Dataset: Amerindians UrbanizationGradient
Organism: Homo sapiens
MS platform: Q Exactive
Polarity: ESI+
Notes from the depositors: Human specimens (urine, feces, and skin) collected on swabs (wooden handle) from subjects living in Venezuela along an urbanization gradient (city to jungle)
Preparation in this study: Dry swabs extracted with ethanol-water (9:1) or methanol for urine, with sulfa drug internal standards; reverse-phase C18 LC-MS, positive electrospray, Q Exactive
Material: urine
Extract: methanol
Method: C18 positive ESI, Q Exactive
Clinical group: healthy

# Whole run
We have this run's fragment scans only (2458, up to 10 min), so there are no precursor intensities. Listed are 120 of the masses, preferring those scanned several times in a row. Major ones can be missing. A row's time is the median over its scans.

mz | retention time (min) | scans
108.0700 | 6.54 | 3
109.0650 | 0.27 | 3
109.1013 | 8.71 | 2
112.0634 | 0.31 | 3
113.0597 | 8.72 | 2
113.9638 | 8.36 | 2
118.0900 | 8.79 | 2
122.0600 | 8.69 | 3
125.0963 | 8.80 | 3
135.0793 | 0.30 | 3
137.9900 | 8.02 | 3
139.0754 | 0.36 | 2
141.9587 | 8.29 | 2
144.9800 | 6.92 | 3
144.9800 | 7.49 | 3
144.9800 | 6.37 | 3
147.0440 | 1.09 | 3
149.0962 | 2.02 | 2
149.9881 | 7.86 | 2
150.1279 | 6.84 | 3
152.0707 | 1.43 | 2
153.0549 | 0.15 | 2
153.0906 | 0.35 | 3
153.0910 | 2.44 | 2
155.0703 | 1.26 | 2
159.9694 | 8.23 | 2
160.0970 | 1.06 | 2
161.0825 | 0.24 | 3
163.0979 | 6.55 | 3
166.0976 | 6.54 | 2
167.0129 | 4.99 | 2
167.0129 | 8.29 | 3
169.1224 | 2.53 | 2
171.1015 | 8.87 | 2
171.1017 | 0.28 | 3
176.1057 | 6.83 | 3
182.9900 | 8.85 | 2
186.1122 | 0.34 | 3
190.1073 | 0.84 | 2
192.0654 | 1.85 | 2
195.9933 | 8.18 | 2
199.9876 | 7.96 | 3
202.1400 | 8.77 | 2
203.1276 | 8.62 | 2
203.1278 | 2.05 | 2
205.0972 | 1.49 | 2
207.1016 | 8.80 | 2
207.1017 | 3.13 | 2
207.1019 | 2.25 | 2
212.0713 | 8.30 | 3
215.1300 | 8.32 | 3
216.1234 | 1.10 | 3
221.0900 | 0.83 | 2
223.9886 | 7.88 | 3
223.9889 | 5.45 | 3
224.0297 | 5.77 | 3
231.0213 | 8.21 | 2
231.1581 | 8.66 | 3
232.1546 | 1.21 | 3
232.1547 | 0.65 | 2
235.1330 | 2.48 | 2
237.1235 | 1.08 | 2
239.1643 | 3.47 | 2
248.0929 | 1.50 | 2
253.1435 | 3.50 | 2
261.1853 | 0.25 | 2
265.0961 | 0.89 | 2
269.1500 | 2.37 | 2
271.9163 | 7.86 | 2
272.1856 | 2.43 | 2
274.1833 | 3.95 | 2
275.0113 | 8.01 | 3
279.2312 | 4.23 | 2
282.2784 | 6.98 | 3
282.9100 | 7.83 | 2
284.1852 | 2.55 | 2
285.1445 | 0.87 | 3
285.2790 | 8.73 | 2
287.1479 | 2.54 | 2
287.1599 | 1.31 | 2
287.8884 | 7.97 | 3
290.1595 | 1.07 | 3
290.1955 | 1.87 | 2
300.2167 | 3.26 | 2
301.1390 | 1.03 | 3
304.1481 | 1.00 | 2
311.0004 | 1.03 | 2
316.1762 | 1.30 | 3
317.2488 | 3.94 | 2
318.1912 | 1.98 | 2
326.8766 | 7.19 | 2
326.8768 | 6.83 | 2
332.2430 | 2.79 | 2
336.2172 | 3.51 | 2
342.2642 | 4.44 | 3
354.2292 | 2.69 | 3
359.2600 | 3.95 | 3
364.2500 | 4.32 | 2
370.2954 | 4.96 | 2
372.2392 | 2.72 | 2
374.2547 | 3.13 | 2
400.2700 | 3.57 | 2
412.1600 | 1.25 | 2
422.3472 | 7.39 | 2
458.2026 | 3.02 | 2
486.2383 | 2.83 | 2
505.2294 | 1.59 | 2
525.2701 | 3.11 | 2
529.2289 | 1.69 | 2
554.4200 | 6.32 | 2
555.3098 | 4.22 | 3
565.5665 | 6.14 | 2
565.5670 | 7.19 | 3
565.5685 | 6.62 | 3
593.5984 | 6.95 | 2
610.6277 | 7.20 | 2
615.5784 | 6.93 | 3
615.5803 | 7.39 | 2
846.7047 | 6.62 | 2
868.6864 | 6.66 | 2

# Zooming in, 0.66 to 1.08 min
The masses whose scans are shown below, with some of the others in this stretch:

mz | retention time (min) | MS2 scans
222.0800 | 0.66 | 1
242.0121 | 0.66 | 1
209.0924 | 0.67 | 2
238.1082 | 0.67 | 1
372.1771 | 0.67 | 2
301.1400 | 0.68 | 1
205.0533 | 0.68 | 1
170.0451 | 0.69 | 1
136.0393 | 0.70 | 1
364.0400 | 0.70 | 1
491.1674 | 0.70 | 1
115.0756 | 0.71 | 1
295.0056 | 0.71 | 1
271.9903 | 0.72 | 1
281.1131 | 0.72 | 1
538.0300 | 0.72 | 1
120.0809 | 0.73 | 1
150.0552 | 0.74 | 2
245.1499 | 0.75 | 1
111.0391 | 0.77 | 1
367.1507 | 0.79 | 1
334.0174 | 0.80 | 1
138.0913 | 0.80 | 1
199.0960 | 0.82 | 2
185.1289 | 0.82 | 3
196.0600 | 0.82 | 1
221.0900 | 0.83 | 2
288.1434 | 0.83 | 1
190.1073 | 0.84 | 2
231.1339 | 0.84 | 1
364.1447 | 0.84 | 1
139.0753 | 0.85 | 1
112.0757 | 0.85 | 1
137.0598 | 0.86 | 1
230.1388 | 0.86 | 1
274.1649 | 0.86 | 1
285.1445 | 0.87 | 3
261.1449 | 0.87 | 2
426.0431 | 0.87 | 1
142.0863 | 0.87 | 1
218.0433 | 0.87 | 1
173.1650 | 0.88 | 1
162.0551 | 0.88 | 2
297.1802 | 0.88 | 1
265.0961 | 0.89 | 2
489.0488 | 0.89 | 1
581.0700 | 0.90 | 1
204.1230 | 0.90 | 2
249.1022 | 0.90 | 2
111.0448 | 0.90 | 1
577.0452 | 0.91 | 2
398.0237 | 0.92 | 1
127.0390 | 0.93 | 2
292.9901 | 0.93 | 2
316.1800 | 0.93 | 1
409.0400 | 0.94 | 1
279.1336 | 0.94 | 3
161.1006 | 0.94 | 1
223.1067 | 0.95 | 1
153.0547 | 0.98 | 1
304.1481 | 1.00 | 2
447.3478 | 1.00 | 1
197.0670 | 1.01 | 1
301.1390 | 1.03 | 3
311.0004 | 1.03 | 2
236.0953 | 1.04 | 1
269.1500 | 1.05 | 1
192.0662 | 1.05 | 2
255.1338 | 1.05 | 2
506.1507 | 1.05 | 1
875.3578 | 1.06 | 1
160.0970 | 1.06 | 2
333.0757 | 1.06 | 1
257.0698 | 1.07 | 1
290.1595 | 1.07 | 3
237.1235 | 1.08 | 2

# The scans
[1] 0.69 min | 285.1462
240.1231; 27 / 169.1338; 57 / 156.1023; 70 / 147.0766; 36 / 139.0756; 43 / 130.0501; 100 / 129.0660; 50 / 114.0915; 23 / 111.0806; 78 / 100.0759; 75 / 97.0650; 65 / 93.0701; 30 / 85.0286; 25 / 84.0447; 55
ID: Composition C13H21N2O5+; not identified further. Estimated probability 0.99. Likely class: Carboxylic acids and derivatives.
Peaks:
  84.0447 C4H6NO+
  85.0286 C4H5O2+
  93.0701 C7H9+
  97.0650 C6H9O+
  100.0759 C5H10NO+
  111.0806 C7H11O+
  114.0915 C6H12NO+
  129.0660 C5H9N2O2+
  130.0501 C5H8NO3+
  139.0756 C8H11O2+
  147.0766 C5H11N2O3+
  156.1023 C8H14NO2+
  169.1338 C9H17N2O+
  240.1231 C12H18NO4+

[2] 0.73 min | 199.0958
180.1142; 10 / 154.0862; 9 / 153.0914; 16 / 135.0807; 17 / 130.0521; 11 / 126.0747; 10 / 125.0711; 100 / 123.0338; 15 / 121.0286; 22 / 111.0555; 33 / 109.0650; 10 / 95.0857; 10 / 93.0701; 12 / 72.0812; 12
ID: Composition C10H15O4+; not identified further. This scan alone may not settle the call. Much of the strong signal is not assigned to this ion.

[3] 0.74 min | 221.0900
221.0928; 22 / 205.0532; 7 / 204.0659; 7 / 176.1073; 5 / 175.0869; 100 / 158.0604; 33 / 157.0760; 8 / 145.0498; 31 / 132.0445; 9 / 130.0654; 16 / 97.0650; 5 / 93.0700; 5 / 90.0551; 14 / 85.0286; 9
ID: C11H13N2O3+; most likely C11H12N2O3 as [M+H]+. No structure assigned. Estimated probability 0.85.
Peaks:
  85.0286 C4H5O2+
  90.0551 C3H8NO2+
  93.0700 C7H9+
  97.0650 C6H9O+
  130.0654 C9H8N+
  132.0445 C8H6NO+
  157.0760 C10H9N2+
  158.0604 C10H8NO+
  175.0869 C10H11N2O+
  204.0659 C11H10NO3+
  221.0928 C11H13N2O3+ precursor

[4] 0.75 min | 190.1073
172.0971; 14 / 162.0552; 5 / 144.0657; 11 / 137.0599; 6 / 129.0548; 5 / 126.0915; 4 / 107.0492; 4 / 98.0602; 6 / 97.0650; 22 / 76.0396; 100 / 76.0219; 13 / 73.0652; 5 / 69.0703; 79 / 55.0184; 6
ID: Composition C8H16NO4+; not identified further. Estimated probability 1.00. Likely class: Carboxylic acids and derivatives.
Peaks:
  55.0184 C3H3O+
  69.0703 C5H9+
  73.0652 C4H9O+
  76.0396 C2H6NO2+
  97.0650 C6H9O+
  98.0602 C5H8NO+
  107.0492 C7H7O+
  126.0915 C7H12NO+
  129.0548 C6H9O3+
  137.0599 C8H9O2+
  144.0657 C6H10NO3+
  172.0971 C8H14NO3+

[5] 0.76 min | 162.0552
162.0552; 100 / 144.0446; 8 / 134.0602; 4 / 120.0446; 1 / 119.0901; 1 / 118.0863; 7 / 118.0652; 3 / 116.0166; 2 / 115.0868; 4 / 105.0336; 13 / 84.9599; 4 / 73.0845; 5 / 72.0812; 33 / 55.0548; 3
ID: Ion formula probably C9H8NO2+.

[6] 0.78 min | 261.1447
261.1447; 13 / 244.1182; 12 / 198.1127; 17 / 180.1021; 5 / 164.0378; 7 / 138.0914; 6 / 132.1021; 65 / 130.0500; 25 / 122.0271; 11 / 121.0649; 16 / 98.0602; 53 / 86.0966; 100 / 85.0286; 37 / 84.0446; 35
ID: Formula C11H20N2O5, ion [M+H]+. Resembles gamma-Glutamylleucine (O=C(O)C(CC(C)C)N=C(O)CCC(N)C(=O)O) but not peak for peak; possibly an isomer.
Peaks:
  84.0446 C4H6NO+
  86.0966 C5H12N+
  130.0500 C5H8NO3+
  132.1021 C6H14NO2+
  198.1127 C10H16NO3+
  244.1182 C11H18NO5+
  261.1447 C11H21N2O5+ precursor

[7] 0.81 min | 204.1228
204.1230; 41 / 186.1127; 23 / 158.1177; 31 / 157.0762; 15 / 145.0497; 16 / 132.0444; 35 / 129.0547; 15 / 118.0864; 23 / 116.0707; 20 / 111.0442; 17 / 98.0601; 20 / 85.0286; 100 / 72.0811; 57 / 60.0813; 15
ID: Composition C9H18NO4+; not identified further. Estimated probability 1.00. Likely class: Carboxylic acids and derivatives.
Peaks:
  60.0813 C3H10N+
  72.0811 C4H10N+
  85.0286 C4H5O2+
  98.0601 C5H8NO+
  111.0442 C6H7O2+
  116.0707 C5H10NO2+
  118.0864 C5H12NO2+
  129.0547 C6H9O3+
  145.0497 C6H9O4+
  158.1177 C8H16NO2+
  186.1127 C9H16NO3+
  204.1230 C9H18NO4+ precursor

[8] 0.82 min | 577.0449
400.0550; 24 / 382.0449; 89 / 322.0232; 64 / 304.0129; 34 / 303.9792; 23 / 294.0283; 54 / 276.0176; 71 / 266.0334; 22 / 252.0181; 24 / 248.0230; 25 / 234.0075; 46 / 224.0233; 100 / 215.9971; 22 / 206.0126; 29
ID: No formula scored well. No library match.

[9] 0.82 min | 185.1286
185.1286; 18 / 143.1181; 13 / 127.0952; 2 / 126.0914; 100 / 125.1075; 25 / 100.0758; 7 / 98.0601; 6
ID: [M+H]+ of C9H16N2O2; a weak lead is N-[3-(2-oxopyrrolidin-1-yl)propyl]acetamide, CC(=O)NCCCN1CCCC1=O or something close to it. Estimated probability 0.52. Likely class: Pyrrolidines.
Peaks:
  98.0601 C5H8NO+
  100.0758 C5H10NO+
  125.1075 C7H13N2+
  126.0914 C7H12NO+
  143.1181 C7H15N2O+
  185.1286 C9H17N2O2+ precursor
Structure candidates for C9H16N2O2 [M+H]+, most likely first:
  N-[3-(2-oxopyrrolidin-1-yl)propyl]acetamide, CC(=O)NCCCN1CCCC1=O: 0.45
  something else: 0.55

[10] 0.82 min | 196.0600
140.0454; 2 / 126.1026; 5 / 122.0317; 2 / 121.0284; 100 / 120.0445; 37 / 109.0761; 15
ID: C9H10NO4+; most likely C9H9NO4 as [M+H]+. No structure assigned. Estimated probability 0.97. Likely class: Benzene and substituted derivatives.
Peaks:
  120.0445 C7H6NO+
  121.0284 C7H5O2+
Structure candidates for C9H9NO4 [M+H]+, most likely first:
  Salicyluric acid, O=C(O)CNC(=O)c1ccccc1O: 0.09
  4-Hydroxyhippuric acid, O=C(O)CNC(=O)c1ccc(O)cc1: 0.05
  m-Hydroxyhippuric acid, O=C(O)CNC(=O)c1cccc(O)c1: 0.04
  something else: 0.82

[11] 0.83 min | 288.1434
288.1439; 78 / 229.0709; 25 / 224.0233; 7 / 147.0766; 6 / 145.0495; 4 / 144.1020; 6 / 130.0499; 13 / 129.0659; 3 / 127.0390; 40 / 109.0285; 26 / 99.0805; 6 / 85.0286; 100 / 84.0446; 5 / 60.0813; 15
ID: C13H22NO6+; most likely C13H21NO6 as [M+H]+. No structure assigned. Estimated probability 0.71.
Peaks:
  60.0813 C3H10N+
  84.0446 C4H6NO+
  85.0286 C4H5O2+
  99.0805 C6H11O+
  109.0285 C6H5O2+
  127.0390 C6H7O3+
  130.0499 C5H8NO3+
  144.1020 C7H14NO2+
  229.0709 C10H13O6+
  288.1439 C13H22NO6+ precursor

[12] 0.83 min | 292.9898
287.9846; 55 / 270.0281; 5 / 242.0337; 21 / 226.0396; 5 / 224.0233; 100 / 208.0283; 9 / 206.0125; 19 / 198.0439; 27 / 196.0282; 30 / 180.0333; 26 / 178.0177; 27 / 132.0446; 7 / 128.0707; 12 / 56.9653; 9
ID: Probably not a sample metabolite as such: calcium adduct ion, CaC10H9N2O4S+. Estimated probability 0.65.

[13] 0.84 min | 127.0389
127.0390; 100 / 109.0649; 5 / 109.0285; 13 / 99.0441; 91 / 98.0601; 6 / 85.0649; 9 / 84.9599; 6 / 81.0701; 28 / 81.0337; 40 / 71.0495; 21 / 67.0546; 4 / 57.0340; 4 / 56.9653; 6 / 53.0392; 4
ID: Composition C6H7O3+; not identified further. Estimated probability 1.00.
Peaks:
  53.0392 C4H5+
  57.0340 C3H5O+
  71.0495 C4H7O+
  81.0337 C5H5O+
  99.0441 C5H7O2+
  109.0285 C6H5O2+
  127.0390 C6H7O3+ precursor

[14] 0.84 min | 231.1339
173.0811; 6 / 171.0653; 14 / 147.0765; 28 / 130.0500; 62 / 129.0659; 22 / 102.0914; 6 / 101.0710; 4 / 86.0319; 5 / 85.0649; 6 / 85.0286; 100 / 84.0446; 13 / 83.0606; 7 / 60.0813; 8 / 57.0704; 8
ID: C10H19N2O4+; most likely C10H18N2O4 as [M+H]+. No structure assigned. Estimated probability 0.94. Likely class: Carboxylic acids and derivatives.
Peaks:
  57.0704 C4H9+
  60.0813 C3H10N+
  83.0606 C4H7N2+
  84.0446 C4H6NO+
  85.0286 C4H5O2+
  85.0649 C5H9O+
  101.0710 C4H9N2O+
  102.0914 C5H12NO+
  129.0659 C5H9N2O2+
  130.0500 C5H8NO3+
  147.0765 C5H11N2O3+
  171.0653 C8H11O4+
  173.0811 C8H13O4+
Structure candidates for C10H18N2O4 [M+H]+, most likely first:
  valerylglutamine, CCCCC(=O)NC(CCC(N)=O)C(=O)O: 0.21
  isovalerylglutamine, CC(C)CC(=O)NC(CCC(N)=O)C(=O)O: 0.06
  something else: 0.73

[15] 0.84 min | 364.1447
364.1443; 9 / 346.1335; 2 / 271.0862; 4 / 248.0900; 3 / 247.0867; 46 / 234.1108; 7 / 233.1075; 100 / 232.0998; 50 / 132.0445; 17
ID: C24H18N3O+; most likely C24H17N3O as [M+H]+. No structure assigned. Estimated probability 0.99. Likely class: Indoles and derivatives.
Peaks:
  132.0445 C8H6NO+
  232.0998 C16H12N2+•
  233.1075 C16H13N2+
  247.0867 C16H11N2O+
  364.1443 C24H18N3O+ precursor

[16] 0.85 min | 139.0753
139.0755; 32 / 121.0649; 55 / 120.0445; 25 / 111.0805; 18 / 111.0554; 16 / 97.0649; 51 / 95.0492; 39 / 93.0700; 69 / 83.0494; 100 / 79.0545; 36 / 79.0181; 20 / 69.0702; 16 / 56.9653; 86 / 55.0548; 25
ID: Composition C8H11O2+; not identified further. Estimated probability 1.00.
Peaks:
  55.0548 C4H7+
  69.0702 C5H9+
  79.0181 C5H3O+
  79.0545 C6H7+
  83.0494 C5H7O+
  93.0700 C7H9+
  95.0492 C6H7O+
  97.0649 C6H9O+
  111.0805 C7H11O+
  121.0649 C8H9O+
  139.0755 C8H11O2+ precursor

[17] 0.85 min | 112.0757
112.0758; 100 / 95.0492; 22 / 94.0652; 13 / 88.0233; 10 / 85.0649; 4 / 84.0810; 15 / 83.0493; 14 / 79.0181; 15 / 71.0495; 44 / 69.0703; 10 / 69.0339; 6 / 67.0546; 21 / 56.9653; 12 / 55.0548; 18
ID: Composition C6H10NO+; not identified further. Estimated probability 0.99.
Peaks:
  55.0548 C4H7+
  67.0546 C5H7+
  69.0339 C4H5O+
  69.0703 C5H9+
  71.0495 C4H7O+
  83.0493 C5H7O+
  84.0810 C5H10N+
  85.0649 C5H9O+
  94.0652 C6H8N+
  95.0492 C6H7O+
  112.0758 C6H10NO+ precursor

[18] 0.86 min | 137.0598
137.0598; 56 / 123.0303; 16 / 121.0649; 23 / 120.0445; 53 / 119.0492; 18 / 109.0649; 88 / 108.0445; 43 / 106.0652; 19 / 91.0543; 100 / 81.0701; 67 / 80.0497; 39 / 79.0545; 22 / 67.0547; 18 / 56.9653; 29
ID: Composition C8H9O2+; not identified further. Possibly formed in the source. Estimated probability 1.00.
Peaks:
  67.0547 C5H7+
  79.0545 C6H7+
  81.0701 C6H9+
  91.0543 C7H7+
  109.0649 C7H9O+
  119.0492 C8H7O+
  137.0598 C8H9O2+ precursor

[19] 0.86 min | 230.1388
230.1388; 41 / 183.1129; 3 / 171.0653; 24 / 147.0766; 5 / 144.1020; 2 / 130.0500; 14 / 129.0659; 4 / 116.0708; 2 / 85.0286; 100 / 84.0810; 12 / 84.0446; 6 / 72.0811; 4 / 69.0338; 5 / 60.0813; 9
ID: Lipid: CAR 4:1 (C11H19NO4, [M+H]+).
Peaks:
  60.0813 C3H10N+
  69.0338 C4H5O+
  84.0446 C4H6NO+
  84.0810 C5H10N+
  85.0286 C4H5O2+
  130.0500 C5H8NO3+
  171.0653 C8H11O4+
  230.1388 C11H20NO4+ precursor

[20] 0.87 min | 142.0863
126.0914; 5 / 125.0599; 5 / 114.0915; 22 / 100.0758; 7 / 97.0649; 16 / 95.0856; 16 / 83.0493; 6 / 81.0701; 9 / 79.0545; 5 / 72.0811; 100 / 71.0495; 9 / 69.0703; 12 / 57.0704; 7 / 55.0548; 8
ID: Composition C7H12NO2+; not identified further. Estimated probability 1.00.
Peaks:
  55.0548 C4H7+
  57.0704 C4H9+
  69.0703 C5H9+
  71.0495 C4H7O+
  72.0811 C4H10N+
  79.0545 C6H7+
  81.0701 C6H9+
  83.0493 C5H7O+
  97.0649 C6H9O+
  100.0758 C5H10NO+
  114.0915 C6H12NO+
  125.0599 C7H9O2+

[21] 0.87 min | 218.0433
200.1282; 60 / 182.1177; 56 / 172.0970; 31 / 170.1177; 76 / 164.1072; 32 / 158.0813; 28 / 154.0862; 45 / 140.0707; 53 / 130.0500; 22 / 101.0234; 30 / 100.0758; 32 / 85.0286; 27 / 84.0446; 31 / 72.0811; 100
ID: Small ions: 130.0500 C5H8NO3+, 101.0234 C4H5O3+, 85.0286 C4H5O2+, 84.0446 C4H6NO+. Possible markers: 84.0446 (glutamate or glutamine fragment). No formula scored well. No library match.

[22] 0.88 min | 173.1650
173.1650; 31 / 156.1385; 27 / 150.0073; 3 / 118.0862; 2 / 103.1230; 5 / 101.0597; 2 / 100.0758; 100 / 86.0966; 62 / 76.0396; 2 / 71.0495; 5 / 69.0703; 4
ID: C9H21N2O+; most likely C9H20N2O as [M+H]+. No structure assigned. Estimated probability 0.94.
Peaks:
  69.0703 C5H9+
  71.0495 C4H7O+
  86.0966 C5H12N+
  100.0758 C5H10NO+
  103.1230 C5H15N2+
  156.1385 C9H18NO+
  173.1650 C9H21N2O+ precursor

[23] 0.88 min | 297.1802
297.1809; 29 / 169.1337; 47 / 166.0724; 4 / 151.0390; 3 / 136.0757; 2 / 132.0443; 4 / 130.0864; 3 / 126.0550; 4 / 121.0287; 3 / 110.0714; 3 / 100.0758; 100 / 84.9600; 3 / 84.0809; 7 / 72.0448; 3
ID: Ion formula probably C15H25N2O4+. Estimated probability 0.56.
Peaks:
  84.0809 C5H10N+
  100.0758 C5H10NO+
  169.1337 C9H17N2O+
  297.1809 C15H25N2O4+ precursor

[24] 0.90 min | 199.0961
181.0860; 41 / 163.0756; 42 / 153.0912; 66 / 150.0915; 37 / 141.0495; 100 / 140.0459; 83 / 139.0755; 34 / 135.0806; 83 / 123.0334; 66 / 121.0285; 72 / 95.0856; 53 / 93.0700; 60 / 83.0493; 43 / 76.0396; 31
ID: C10H15O4+; most likely C10H14O4 as [M+H]+. No structure assigned. Estimated probability 0.95.
Peaks:
  83.0493 C5H7O+
  93.0700 C7H9+
  95.0856 C7H11+
  121.0285 C7H5O2+
  135.0806 C9H11O+
  139.0755 C8H11O2+
  153.0912 C9H13O2+
  163.0756 C10H11O2+
  181.0860 C10H13O3+

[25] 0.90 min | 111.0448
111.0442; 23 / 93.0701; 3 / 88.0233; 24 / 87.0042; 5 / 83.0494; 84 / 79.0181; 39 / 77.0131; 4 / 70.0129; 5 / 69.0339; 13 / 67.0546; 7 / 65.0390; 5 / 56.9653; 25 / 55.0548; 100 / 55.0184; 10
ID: Composition C6H7O2+; not identified further. Estimated probability 0.98.
Peaks:
  55.0184 C3H3O+
  55.0548 C4H7+
  65.0390 C5H5+
  67.0546 C5H7+
  69.0339 C4H5O+
  79.0181 C5H3O+
  83.0494 C5H7O+
  111.0442 C6H7O2+ precursor

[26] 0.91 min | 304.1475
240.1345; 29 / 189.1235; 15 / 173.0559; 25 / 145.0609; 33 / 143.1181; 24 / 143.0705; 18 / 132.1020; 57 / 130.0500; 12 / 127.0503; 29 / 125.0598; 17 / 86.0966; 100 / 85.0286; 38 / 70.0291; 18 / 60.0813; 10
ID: Small ions: 86.0966 C5H12N+, 85.0286 C4H5O2+, 70.0291 C3H4NO+, 60.0813 C3H10N+. Possible markers: 86.0966 (leucine or isoleucine immonium), 85.0286 (the acylcarnitine marker). No formula scored well. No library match.

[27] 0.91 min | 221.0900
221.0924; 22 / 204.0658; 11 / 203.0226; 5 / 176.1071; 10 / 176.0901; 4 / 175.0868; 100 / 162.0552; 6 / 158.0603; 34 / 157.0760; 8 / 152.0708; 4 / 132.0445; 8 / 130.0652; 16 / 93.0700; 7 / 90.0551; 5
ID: C11H13N2O3+; most likely C11H12N2O3 as [M+H]+. No structure assigned. Estimated probability 0.86.
Peaks:
  90.0551 C3H8NO2+
  93.0700 C7H9+
  130.0652 C9H8N+
  132.0445 C8H6NO+
  157.0760 C10H9N2+
  158.0603 C10H8NO+
  162.0552 C9H8NO2+
  175.0868 C10H11N2O+
  204.0658 C11H10NO3+
  221.0924 C11H13N2O3+ precursor

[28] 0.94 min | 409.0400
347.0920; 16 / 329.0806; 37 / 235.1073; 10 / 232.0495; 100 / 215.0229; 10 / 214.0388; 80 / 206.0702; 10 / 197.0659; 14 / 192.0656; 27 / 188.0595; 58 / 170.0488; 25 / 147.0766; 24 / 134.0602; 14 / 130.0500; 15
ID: Small ions: 147.0766 C5H11N2O3+, 130.0500 C5H8NO3+. Candidate ion formulas, none certain: C11H14N4O11P+, score 0.23. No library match.

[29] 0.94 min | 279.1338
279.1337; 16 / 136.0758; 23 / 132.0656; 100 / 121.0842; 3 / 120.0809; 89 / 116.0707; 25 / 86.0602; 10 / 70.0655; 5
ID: [M+H]+ of C14H18N2O4; a weak lead is tyrosyl-proline, NC(Cc1ccc(O)cc1)C(=O)N1CCCC1C(=O)O or something close to it. Estimated probability 0.64.
Peaks:
  70.0655 C4H8N+
  86.0602 C4H8NO+
  116.0707 C5H10NO2+
  120.0809 C8H10N+
  132.0656 C5H10NO3+
  136.0758 C8H10NO+
  279.1337 C14H19N2O4+ precursor

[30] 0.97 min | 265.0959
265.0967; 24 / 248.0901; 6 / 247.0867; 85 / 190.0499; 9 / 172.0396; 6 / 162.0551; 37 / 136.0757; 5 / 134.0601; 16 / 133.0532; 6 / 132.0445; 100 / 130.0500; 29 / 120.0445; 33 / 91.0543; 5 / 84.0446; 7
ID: C16H13N2O2+; most likely C16H12N2O2 as [M+H]+. No structure assigned. Estimated probability 0.99.
Peaks:
  84.0446 C4H6NO+
  91.0543 C7H7+
  120.0445 C7H6NO+
  132.0445 C8H6NO+
  134.0601 C8H8NO+
  162.0551 C9H8NO2+
  172.0396 C10H6NO2+
  247.0867 C16H11N2O+
  265.0967 C16H13N2O2+ precursor
Structure candidates for C16H12N2O2 [M+H]+, most likely first:
  2-(3-oxo-1,2-dihydroindol-2-yl)-1,2-dihydroindol-3-one, O=C1c2ccccc2NC1C1Nc2ccccc2C1=O: 0.11
  1-(3-oxo-1,2-dihydroindol-2-yl)-2H-indol-3-one, O=C1CN(C2Nc3ccccc3C2=O)c2ccccc21: 0.03
  something else: 0.86

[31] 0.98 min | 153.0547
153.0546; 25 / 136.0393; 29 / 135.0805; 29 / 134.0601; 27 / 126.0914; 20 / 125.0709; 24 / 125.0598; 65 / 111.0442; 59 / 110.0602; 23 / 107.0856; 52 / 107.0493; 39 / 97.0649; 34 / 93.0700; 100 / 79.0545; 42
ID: Composition C8H9O3+; not identified further. Estimated probability 1.00.
Peaks:
  79.0545 C6H7+
  97.0649 C6H9O+
  107.0493 C7H7O+
  111.0442 C6H7O2+
  125.0598 C7H9O2+
  153.0546 C8H9O3+ precursor

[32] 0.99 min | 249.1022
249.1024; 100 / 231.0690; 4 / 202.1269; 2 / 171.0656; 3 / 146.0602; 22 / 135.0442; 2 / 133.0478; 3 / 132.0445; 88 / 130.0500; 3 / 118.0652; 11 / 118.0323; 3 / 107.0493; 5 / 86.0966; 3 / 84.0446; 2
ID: C16H13N2O+; most likely C16H12N2O as [M+H]+. No structure assigned. Estimated probability 0.91. Likely class: Indoles and derivatives.
Peaks:
  107.0493 C7H7O+
  118.0652 C8H8N+
  132.0445 C8H6NO+
  146.0602 C9H8NO+
  249.1024 C16H13N2O+ precursor
Structure candidates for C16H12N2O [M+H]+, most likely first:
  2-(1H-indol-3-yl)-1,2-dihydroindol-3-one, O=C1c2ccccc2NC1c1c[nH]c2ccccc12: 0.33
  3-(1H-indol-3-yl)-1,3-dihydroindol-2-one, OC1=Nc2ccccc2C1c1c[nH]c2ccccc12 (in silico): 0.04
  2-(1H-indol-3-ylmethylideneamino)benzaldehyde, O=Cc1ccccc1N=Cc1c[nH]c2ccccc12: 0.04
  something else: 0.59

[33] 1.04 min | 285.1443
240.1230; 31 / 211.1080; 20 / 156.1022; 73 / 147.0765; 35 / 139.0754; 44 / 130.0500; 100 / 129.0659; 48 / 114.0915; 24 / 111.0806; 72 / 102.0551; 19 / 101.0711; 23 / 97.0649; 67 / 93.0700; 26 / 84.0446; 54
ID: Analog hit: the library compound | CCCC=CC(=O)NC(CCC(N)=O)C(=O)O | [M+H]+ | delta +42.0106 | +C2H2O. Ion C13H21N2O5+, neutral C13H20N2O5. The scaffold is a hypothesis.
Peaks:
  84.0446 C4H6NO+
  97.0649 C6H9O+
  101.0711 C4H9N2O+
  102.0551 C4H8NO2+
  111.0806 C7H11O+
  114.0915 C6H12NO+
  129.0659 C5H9N2O2+
  130.0500 C5H8NO3+
  139.0754 C8H11O2+
  147.0765 C5H11N2O3+
  156.1022 C8H14NO2+
  240.1230 C12H18NO4+

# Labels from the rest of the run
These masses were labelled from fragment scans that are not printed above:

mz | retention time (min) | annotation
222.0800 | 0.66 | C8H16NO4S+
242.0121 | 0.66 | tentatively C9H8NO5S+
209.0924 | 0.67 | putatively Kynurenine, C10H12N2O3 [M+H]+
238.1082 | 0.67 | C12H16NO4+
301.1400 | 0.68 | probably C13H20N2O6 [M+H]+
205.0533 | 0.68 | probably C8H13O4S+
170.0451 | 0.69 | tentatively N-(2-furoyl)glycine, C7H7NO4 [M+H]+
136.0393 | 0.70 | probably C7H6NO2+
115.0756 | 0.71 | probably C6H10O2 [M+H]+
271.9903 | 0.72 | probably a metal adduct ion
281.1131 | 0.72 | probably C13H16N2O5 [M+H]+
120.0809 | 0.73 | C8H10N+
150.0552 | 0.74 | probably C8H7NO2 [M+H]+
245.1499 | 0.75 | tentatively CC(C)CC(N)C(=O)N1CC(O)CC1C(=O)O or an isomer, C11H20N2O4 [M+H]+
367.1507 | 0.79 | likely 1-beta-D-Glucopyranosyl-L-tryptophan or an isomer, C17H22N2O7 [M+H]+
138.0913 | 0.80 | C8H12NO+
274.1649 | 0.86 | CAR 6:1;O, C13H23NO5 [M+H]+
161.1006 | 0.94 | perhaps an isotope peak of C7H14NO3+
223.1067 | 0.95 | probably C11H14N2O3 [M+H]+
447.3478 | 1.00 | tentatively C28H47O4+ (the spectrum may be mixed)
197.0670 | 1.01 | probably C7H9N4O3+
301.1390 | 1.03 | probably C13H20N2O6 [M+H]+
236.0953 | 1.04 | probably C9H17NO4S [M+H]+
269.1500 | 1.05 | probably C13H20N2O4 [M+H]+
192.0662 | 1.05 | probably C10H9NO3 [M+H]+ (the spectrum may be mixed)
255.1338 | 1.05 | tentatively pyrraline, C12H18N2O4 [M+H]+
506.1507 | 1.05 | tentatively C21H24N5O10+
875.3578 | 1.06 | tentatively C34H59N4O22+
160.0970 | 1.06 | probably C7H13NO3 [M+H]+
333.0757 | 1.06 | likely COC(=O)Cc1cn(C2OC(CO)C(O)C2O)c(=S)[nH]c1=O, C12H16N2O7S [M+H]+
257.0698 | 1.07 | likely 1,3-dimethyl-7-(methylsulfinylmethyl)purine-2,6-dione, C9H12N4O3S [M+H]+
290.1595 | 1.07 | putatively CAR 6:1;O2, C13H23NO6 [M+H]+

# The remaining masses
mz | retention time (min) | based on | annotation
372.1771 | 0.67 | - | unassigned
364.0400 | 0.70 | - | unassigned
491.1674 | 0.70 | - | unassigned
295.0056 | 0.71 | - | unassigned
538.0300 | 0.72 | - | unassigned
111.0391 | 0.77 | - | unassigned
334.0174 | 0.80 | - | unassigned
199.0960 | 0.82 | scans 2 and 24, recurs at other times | probably C10H14O4 [M+H]+ (perhaps background, or a peak's tail)
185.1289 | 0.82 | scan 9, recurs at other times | tentatively N-[3-(2-oxopyrrolidin-1-yl)propyl]acetamide or an isomer, C9H16N2O2 [M+H]+ (perhaps background, or a peak's tail)
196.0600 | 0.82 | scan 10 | probably C9H9NO4 [M+H]+
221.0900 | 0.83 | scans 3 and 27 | probably C11H12N2O3 [M+H]+
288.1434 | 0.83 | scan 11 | probably C13H21NO6 [M+H]+
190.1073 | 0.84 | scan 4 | C8H16NO4+
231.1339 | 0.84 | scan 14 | probably C10H18N2O4 [M+H]+
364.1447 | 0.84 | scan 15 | probably C24H17N3O [M+H]+
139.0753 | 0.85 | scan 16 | C8H11O2+
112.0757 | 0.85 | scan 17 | C6H10NO+
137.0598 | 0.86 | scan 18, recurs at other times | C8H9O2+ (perhaps background, or a peak's tail)
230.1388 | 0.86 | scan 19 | CAR 4:1, C11H19NO4 [M+H]+
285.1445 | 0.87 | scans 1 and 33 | probably C13H20N2O5 [M+H]+
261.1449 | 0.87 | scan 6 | tentatively gamma-Glutamylleucine or an isomer, C11H20N2O5 [M+H]+
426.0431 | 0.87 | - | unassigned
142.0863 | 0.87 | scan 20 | C7H12NO2+
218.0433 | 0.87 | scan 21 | unassigned
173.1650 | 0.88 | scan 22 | probably C9H20N2O [M+H]+
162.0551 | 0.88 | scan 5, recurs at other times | tentatively C9H8NO2+ (perhaps background, or a peak's tail)
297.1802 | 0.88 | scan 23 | tentatively C15H25N2O4+
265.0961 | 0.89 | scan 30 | probably C16H12N2O2 [M+H]+
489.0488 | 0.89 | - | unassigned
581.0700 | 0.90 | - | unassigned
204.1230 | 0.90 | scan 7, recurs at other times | C9H18NO4+ (perhaps background, or a peak's tail)
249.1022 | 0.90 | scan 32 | probably C16H12N2O [M+H]+
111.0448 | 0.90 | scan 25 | C6H7O2+
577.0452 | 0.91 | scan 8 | unassigned
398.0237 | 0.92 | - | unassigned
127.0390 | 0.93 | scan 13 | C6H7O3+
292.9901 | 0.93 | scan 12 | probably a calcium adduct ion
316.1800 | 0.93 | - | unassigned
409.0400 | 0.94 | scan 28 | unassigned
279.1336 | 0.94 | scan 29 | tentatively tyrosyl-proline or an isomer, C14H18N2O4 [M+H]+
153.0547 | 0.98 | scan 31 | C8H9O3+
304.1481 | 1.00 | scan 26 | unassigned
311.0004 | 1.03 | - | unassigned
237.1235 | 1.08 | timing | probably [M+H-H2O]+ of the molecule that gives 255.1338 (tentatively pyrraline)

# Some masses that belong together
- At 1.05 min, 2 masses probably come from one molecule, tentatively pyrraline (C12H18N2O4): 255.1338 [M+H]+ and 237.1235 [M+H-H2O]+.